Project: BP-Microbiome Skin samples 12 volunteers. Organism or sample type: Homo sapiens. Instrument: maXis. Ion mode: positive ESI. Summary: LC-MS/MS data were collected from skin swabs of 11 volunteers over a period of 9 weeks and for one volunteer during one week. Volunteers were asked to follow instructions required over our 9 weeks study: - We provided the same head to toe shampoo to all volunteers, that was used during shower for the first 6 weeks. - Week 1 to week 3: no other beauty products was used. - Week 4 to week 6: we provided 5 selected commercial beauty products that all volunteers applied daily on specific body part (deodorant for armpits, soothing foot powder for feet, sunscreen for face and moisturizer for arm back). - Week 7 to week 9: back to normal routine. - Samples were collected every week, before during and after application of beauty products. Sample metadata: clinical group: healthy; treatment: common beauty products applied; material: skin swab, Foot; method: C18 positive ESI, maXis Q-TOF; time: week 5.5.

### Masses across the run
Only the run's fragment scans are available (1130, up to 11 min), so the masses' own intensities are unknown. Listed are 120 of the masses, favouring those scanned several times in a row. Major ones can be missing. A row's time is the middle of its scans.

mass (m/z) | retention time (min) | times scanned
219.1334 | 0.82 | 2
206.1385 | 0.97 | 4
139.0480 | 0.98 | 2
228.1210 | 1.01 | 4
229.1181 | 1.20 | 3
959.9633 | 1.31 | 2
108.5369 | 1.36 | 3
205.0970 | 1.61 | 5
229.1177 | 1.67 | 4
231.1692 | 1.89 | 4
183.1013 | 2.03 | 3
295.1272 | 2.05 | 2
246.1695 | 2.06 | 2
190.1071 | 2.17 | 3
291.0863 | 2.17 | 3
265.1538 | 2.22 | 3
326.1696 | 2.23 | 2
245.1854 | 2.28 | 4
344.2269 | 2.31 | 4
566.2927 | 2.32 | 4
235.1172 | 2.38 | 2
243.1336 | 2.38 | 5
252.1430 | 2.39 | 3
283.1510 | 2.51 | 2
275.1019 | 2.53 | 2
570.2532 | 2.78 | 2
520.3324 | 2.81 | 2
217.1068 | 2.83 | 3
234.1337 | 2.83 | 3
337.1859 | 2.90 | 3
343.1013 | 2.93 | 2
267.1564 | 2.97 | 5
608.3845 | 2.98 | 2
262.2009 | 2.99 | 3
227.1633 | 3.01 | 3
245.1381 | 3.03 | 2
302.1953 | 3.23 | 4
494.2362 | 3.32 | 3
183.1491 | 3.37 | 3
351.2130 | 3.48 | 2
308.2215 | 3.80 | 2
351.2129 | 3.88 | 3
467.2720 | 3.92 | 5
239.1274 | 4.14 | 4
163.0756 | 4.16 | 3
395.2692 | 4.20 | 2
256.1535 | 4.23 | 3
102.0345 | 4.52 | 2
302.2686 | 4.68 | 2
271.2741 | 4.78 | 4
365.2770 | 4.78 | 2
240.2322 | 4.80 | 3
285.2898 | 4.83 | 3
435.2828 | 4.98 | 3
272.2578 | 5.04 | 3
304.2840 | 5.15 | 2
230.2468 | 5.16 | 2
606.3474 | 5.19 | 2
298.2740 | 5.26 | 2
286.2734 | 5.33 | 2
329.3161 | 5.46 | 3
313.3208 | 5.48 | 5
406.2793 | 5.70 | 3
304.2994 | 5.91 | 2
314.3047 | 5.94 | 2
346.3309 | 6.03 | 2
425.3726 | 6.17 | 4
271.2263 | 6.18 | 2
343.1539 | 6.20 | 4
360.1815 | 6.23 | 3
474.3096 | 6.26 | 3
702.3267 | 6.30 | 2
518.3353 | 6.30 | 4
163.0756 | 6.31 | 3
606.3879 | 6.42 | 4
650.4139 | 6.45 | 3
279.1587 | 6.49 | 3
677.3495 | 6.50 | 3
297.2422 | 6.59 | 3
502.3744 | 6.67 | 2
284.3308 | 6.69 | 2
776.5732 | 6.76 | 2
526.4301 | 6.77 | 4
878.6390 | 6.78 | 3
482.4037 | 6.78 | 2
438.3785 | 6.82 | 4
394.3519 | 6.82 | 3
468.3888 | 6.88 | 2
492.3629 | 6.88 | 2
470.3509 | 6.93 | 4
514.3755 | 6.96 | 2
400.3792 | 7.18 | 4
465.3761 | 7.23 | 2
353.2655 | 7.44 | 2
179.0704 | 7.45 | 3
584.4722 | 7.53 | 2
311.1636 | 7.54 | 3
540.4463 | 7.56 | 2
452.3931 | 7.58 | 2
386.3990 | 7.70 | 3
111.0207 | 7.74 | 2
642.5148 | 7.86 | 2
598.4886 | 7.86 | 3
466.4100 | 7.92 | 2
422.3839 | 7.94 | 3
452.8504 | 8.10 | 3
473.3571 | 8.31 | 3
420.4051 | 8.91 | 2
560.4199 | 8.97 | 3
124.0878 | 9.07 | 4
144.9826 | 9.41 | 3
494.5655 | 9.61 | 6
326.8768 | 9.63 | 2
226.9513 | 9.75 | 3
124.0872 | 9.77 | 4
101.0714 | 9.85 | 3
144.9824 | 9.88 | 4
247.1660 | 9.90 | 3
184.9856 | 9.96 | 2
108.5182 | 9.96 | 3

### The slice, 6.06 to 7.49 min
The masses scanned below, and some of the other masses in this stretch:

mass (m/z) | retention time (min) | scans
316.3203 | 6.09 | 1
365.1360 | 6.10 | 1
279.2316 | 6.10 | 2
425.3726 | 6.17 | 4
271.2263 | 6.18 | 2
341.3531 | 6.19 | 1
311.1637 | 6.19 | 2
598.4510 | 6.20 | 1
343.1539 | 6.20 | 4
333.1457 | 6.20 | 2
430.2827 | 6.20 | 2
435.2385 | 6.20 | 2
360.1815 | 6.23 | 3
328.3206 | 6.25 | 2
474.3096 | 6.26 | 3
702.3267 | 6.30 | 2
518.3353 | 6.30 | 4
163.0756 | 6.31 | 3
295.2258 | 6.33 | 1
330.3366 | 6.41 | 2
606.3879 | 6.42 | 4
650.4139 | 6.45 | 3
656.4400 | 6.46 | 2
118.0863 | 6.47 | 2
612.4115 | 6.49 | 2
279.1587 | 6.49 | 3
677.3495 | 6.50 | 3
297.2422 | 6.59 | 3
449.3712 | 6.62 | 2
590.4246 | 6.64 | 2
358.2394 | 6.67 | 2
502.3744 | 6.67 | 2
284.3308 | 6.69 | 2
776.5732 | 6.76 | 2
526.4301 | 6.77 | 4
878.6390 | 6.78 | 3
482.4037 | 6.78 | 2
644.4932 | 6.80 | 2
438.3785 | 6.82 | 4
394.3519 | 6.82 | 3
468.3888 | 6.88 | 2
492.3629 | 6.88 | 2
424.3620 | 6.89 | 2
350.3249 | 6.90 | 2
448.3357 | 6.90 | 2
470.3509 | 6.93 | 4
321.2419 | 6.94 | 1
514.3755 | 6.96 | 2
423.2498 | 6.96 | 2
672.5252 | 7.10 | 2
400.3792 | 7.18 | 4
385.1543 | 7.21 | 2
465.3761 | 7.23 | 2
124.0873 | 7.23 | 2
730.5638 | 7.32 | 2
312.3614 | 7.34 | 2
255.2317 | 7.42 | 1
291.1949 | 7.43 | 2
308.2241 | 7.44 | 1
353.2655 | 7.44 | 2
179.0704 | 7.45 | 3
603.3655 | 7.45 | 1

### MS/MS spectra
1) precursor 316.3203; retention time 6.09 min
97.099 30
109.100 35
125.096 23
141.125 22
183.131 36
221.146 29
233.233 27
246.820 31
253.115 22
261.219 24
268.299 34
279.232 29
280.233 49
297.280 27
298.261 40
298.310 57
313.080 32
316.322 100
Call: Ion formula probably C19H42NO2+. Some main peaks are unassigned, so the spectrum may be mixed.

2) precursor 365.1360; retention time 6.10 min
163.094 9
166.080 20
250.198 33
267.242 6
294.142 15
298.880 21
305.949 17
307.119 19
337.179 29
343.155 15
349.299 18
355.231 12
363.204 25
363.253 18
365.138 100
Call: Composition C20H22NaO5+; not identified further. Another ion of the same compound would help confirm this. Some main peaks are unassigned, so the spectrum may be mixed.

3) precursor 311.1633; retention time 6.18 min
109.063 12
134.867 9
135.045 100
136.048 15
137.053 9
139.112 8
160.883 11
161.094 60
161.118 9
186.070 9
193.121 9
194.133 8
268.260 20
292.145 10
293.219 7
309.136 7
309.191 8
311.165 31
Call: [M+H]+ of C20H22O3; best candidate, uncertain: Avobenzone, COc1ccc(C(=O)CC(=O)c2ccc(C(C)(C)C)cc2)cc1. Likely class: Linear 1,3-diarylpropanoids.
Ranked candidates for C20H22O3 [M+H]+: Avobenzone, COc1ccc(C(=O)CC(=O)c2ccc(C(C)(C)C)cc2)cc1, p=0.56 | other, p=0.44
Peak assignments: m/z 109.063 C7H9O+ | m/z 135.045 C8H7O2+ | m/z 139.112 C9H15O+ | m/z 161.094 C11H13O+ | m/z 161.118 C8H17O3+ | m/z 193.121 C12H17O2+ | m/z 311.165 C20H23O3+ (precursor)

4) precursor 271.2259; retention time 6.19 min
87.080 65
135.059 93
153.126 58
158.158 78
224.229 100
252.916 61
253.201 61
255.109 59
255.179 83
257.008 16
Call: Ion formula probably C16H31O3+. This scan alone may not settle the call. Some main peaks are unassigned, so the spectrum may be mixed.

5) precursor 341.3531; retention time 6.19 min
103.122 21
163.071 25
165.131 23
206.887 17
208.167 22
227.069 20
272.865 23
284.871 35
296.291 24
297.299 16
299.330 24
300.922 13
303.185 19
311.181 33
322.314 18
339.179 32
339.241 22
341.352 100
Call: Ion formula probably C21H45N2O+. This spectrum alone may not be enough to confirm it. Some main peaks are unassigned, so the spectrum may be mixed.

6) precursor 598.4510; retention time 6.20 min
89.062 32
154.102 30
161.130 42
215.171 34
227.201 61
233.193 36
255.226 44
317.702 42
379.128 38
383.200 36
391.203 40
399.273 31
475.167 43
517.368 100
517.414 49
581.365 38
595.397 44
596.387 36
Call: Composition C30H64NO10+; not identified further. This scan alone may not settle the call. Some main peaks are unassigned, so the spectrum may be mixed.

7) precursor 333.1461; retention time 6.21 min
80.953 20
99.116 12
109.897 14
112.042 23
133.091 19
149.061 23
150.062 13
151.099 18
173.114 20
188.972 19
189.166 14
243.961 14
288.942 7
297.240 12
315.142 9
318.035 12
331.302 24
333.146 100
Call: Comes out with scan 3, and together they fit one molecule, C20H22O3, as [M+H]+ there and [M+Na]+ here. So this ion is probably C20H22NaO3+.

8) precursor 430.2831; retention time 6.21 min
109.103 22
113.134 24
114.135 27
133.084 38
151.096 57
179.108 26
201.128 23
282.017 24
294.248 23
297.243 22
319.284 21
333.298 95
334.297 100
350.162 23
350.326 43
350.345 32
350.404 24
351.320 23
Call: Composition C19H44NO7S+; not identified further. This scan alone may not settle the call.

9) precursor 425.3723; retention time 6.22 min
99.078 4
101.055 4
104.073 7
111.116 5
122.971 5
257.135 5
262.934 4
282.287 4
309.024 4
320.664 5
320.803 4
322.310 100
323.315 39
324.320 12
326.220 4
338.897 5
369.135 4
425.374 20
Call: Ion C25H49N2O3+, likely [M+H]+ of C25H48N2O3; structure open. This scan alone may not settle the call.
Ranked candidates: CCCCCCCCC=CCCCCCCCC(=O)NCCC[N+](C)(C)CC(=O)[O-] as [M+H]+, p=0.32 | CCCCCCCCC=CCCCCCCCC(=O)NCCC[N+](C)(C)CC(=O)O as [M]+, p=0.05 | other, p=0.63
Peak assignments: m/z 111.116 C8H15+ | m/z 322.310 C21H40NO+ | m/z 425.374 C25H49N2O3+ (precursor)

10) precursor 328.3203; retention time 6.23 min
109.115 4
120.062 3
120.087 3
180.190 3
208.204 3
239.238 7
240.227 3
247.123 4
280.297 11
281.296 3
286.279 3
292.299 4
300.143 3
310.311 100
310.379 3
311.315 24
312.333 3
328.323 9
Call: Ion C20H42NO2+, likely [M+H]+ of C20H41NO2; structure open.
Peak assignments: m/z 239.238 C16H31O+ (C4H11NO lost) | m/z 280.297 C19H38N+ (CH4O2 lost) | m/z 292.299 C20H38N+ (2 H2O lost) | m/z 310.311 C20H40NO+ (H2O lost) | m/z 328.323 C20H42NO2+ (precursor)

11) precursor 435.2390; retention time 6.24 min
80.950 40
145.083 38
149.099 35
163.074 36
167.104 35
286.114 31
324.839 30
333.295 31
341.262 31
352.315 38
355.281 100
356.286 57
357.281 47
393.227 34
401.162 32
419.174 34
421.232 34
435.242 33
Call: Composition C19H40NaO7S+; not identified further. This scan alone may not settle the call. Some main peaks are unassigned, so the spectrum may be mixed.

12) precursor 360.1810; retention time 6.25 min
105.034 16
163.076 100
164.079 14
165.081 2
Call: [M+NH4]+ of C20H22O5; best candidate, uncertain: Di(propylene glycol) dibenzoate, CC(COCC(C)OC(=O)c1ccccc1)OC(=O)c1ccccc1. Likely class: Benzene and substituted derivatives.
Ranked candidates for C20H22O5 [M+NH4]+: Di(propylene glycol) dibenzoate, CC(COCC(C)OC(=O)c1ccccc1)OC(=O)c1ccccc1, p=0.63 | 2-(2-benzoyloxypropoxy)propyl benzoate, CC(COC(=O)c1ccccc1)OCC(C)OC(=O)c1ccccc1, p=0.14 | 2-(1-benzoyloxypropan-2-yloxy)propyl benzoate, CC(COC(=O)c1ccccc1)OC(C)COC(=O)c1ccccc1, p=0.06 | 3-(3-benzoyloxypropoxy)propyl benzoate, O=C(OCCCOCCCOC(=O)c1ccccc1)c1ccccc1, p=0.04 | other, p=0.13
Peak assignments: m/z 105.034 C7H5O+ | m/z 163.076 C10H11O2+

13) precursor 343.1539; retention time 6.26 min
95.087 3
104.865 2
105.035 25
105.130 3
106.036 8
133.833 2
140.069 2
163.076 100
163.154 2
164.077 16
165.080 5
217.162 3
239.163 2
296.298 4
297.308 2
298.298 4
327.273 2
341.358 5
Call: Comes out with scan 12, and the two masses fit one molecule, C20H22O5, as [M+NH4]+ there and [M+H]+ here. [M+H]+ of C20H22O5; probably Di(propylene glycol) dibenzoate, CC(COCC(C)OC(=O)c1ccccc1)OC(=O)c1ccccc1 or a near isomer. This scan alone may not settle the call.
Ranked candidates for C20H22O5 [M+H]+: Di(propylene glycol) dibenzoate, CC(COCC(C)OC(=O)c1ccccc1)OC(=O)c1ccccc1, p=0.47 | 2-(2-benzoyloxypropoxy)propyl benzoate, CC(COC(=O)c1ccccc1)OCC(C)OC(=O)c1ccccc1, p=0.05 | 3-(3-benzoyloxypropoxy)propyl benzoate, O=C(OCCCOCCCOC(=O)c1ccccc1)c1ccccc1, p=0.05 | other, p=0.43
Peak assignments: m/z 105.035 C7H5O+ | m/z 163.076 C10H11O2+

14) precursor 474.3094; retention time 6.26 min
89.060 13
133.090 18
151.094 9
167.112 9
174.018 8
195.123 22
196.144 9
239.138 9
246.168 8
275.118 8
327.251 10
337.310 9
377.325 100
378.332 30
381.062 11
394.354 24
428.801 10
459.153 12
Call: Ion C21H48NO8S+, likely [M+NH4]+ of C21H44O8S; structure open. Likely class: Organic sulfuric acids and derivatives. This scan alone may not settle the call.
Ranked candidates for C21H44O8S [M+NH4]+: CCCCCCCCCCCCCOCCOCCOCCOCCOS(=O)(=O)O, p=0.37 | other, p=0.63
Peak assignments: m/z 89.060 C4H9O2+ | m/z 195.123 C8H19O5+ | m/z 246.168 C12H24NO4+ | m/z 327.251 C19H35O4+ | m/z 377.325 C21H45O5+ (H3NO3S lost)

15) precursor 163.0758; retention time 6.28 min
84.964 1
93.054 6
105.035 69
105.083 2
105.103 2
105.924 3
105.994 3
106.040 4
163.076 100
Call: Composition C10H11O2+; not identified further. This scan alone may not settle the call.

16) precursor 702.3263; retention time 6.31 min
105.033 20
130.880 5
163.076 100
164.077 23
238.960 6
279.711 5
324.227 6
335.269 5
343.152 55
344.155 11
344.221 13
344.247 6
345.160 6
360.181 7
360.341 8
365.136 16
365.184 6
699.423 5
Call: Elutes with scan 12, and together they fit one molecule, C20H22O5, as [M+NH4]+ there and [2M+NH4]+ here. [2M+NH4]+ of C20H22O5; best candidate, uncertain: Di(propylene glycol) dibenzoate, CC(COCC(C)OC(=O)c1ccccc1)OC(=O)c1ccccc1. Likely class: Benzene and substituted derivatives. Another ion of the same compound would help confirm this.
Peak assignments: m/z 105.033 C7H5O+ | m/z 163.076 C10H11O2+ | m/z 343.152 C20H23O5+ | m/z 344.221 C21H30NO3+ | m/z 345.160 C27H21+ | m/z 360.181 C20H26NO5+ | m/z 365.136 C22H21O5+

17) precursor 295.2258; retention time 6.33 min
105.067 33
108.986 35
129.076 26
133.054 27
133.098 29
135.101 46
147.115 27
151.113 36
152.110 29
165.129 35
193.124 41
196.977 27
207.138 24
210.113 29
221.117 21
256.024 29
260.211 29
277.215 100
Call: Ion formula probably C18H31O3+. Some main peaks are unassigned, so the spectrum may be mixed.

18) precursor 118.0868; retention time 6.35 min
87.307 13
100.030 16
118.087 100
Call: Composition C5H12NO2+; not identified further. This scan alone may not settle the call.

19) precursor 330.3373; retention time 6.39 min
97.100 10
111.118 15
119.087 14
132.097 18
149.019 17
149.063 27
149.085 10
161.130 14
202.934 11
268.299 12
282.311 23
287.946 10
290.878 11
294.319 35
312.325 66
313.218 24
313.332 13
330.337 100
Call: Ion formula probably C20H44NO2+.

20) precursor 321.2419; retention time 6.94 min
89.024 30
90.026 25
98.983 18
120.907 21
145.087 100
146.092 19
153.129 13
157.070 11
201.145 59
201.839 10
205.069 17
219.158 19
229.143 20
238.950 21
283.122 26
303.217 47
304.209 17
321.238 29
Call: Ion formula probably C18H34NaO3+. Another ion of the same compound would help confirm this. Some main peaks are unassigned, so the spectrum may be mixed.

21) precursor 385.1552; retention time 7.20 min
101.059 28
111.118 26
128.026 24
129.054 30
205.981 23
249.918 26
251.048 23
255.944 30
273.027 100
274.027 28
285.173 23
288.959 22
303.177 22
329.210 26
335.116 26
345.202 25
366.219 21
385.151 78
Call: Ion formula probably C20H27NaO4P+. This scan alone may not settle the call.

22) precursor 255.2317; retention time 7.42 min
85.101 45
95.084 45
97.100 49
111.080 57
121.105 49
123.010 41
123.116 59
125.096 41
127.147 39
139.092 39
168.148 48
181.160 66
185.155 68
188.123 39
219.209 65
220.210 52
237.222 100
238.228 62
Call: Precursor ion composition C16H31O2+; no structure assigned.
Peak assignments: m/z 85.101 C6H13+ | m/z 97.100 C7H13+ | m/z 111.080 C7H11O+ | m/z 123.116 C9H15+ | m/z 125.096 C8H13O+ | m/z 127.147 C9H19+ | m/z 181.160 C12H21O+ (C4H10O lost) | m/z 185.155 C11H21O2+ (C5H10 lost) | m/z 219.209 C16H27+ (2 H2O lost) | m/z 237.222 C16H29O+ (H2O lost)

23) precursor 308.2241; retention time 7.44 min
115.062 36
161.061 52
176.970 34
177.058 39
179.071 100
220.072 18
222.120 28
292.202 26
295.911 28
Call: Ion formula probably C18H30NO3+. Another ion of the same compound would help confirm this.
Peak assignments: m/z 161.061 C10H9O2+ | m/z 179.071 C10H11O3+

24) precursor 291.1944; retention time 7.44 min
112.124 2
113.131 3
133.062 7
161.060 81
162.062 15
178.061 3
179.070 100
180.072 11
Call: [M+H]+ of C18H26O3: Octinoxate, CCCCC(CC)COC(=O)C=Cc1ccc(OC)cc1. Likely class: Cinnamic acids and derivatives.
Ranked candidates for C18H26O3 [M+H]+: Octinoxate, CCCCC(CC)COC(=O)C=Cc1ccc(OC)cc1, p=0.98 | other, p=0.02
Peak assignments: m/z 161.060 C10H9O2+ (piece *C(=O)C=Cc1ccc(OC)cc1) | m/z 179.070 C10H11O3+ (piece *OC(=O)C=Cc1ccc(OC)cc1)

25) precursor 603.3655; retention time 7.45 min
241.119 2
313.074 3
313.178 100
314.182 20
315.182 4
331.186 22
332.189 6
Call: Comes out with scan 24, and the two masses fit one molecule, C18H26O3, as [M+H]+ there and [2M+Na]+ here. That would make the ion C36H52NaO6+.
Peak assignments: m/z 315.182 C16H27O6+ | m/z 331.186 C18H28NaO4+

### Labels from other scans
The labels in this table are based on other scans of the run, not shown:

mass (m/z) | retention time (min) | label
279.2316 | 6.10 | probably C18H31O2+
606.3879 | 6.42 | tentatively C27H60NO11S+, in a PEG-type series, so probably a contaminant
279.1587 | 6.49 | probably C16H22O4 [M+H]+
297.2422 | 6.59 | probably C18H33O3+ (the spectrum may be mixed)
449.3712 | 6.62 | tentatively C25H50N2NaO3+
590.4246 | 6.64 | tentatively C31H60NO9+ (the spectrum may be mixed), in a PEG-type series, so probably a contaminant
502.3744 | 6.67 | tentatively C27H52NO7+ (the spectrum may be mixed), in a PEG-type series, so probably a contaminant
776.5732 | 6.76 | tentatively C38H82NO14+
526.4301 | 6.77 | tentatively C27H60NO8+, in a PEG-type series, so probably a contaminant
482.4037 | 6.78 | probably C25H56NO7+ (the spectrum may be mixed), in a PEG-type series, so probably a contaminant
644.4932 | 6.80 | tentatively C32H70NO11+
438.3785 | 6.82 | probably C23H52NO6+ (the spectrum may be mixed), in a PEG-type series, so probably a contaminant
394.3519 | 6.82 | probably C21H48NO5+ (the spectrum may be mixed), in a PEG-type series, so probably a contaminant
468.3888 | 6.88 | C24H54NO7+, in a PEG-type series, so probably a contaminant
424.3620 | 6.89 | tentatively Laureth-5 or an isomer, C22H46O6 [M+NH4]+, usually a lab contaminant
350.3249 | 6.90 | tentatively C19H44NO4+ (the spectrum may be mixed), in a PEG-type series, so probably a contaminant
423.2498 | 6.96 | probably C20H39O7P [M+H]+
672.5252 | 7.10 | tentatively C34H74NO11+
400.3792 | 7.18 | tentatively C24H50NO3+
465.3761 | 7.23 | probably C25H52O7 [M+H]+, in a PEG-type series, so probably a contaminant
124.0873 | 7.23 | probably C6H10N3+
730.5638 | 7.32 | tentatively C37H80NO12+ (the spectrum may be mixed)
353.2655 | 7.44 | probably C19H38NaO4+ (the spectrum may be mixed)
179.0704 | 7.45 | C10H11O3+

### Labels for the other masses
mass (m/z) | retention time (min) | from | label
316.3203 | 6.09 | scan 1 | tentatively C19H42NO2+ (the spectrum may be mixed)
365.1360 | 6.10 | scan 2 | probably C20H22NaO5+ (the spectrum may be mixed)
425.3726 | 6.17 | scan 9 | probably C25H48N2O3 [M+H]+
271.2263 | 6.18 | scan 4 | tentatively C16H31O3+ (the spectrum may be mixed)
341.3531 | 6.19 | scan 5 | tentatively C21H45N2O+ (the spectrum may be mixed)
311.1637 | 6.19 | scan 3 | tentatively Avobenzone, C20H22O3 [M+H]+
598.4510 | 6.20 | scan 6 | probably C30H64NO10+ (the spectrum may be mixed)
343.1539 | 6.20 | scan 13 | likely Di(propylene glycol) dibenzoate or an isomer, C20H22O5 [M+H]+, usually a lab contaminant
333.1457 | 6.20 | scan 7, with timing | probably [M+Na]+ of the molecule that gives 311.1637 (tentatively Avobenzone)
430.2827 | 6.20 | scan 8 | probably C19H44NO7S+, in a PEG-type series, so probably a contaminant
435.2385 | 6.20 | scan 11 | probably C19H40NaO7S+ (the spectrum may be mixed)
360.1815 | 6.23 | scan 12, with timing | probably [M+NH4]+ of the molecule that gives 343.1539 (likely Di(propylene glycol) dibenzoate or an isomer), usually a lab contaminant
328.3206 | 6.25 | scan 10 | probably C20H41NO2 [M+H]+
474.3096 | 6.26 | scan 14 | probably C21H44O8S [M+NH4]+, in a PEG-type series, so probably a contaminant
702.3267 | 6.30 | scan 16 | tentatively Di(propylene glycol) dibenzoate, C20H22O5 [2M+NH4]+, usually a lab contaminant
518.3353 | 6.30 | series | probably a PEG-type polymer or detergent, one of a series with steps of C2H4O
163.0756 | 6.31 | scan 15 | probably C10H11O2+
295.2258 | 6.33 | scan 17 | tentatively C18H31O3+ (the spectrum may be mixed)
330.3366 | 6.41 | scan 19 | tentatively C20H44NO2+
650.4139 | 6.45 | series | probably a PEG-type polymer or detergent, one of a series with steps of C2H4O
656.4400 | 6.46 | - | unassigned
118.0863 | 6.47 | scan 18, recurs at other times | probably C5H12NO2+ (perhaps background, or a peak's tail)
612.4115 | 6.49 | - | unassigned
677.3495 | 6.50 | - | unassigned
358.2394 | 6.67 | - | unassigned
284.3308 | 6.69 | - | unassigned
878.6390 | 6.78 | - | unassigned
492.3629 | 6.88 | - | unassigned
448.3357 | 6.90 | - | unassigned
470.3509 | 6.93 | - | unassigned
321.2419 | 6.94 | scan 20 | tentatively C18H34NaO3+ (the spectrum may be mixed)
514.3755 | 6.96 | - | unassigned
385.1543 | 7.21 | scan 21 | tentatively C20H27NaO4P+
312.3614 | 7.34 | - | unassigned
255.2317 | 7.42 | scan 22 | C16H31O2+
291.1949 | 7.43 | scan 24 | Octinoxate, C18H26O3 [M+H]+, usually a lab contaminant
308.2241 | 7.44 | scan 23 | tentatively C18H30NO3+
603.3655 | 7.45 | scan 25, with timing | probably [2M+Na]+ of the molecule that gives 291.1949 (Octinoxate), usually a lab contaminant

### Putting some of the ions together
- At 6.19 min, 2 masses probably come from one molecule, tentatively Avobenzone (C20H22O3): 311.1637 [M+H]+ and 333.1457 [M+Na]+.
- At 6.20 min, 2 masses probably come from one molecule, likely Di(propylene glycol) dibenzoate or an isomer (C20H22O5), usually a lab contaminant: 343.1539 [M+H]+ and 360.1815 [M+NH4]+.
- At 7.43 min, 2 masses probably come from one molecule, Octinoxate (C18H26O3), usually a lab contaminant: 291.1949 [M+H]+ and 603.3655 [2M+Na]+.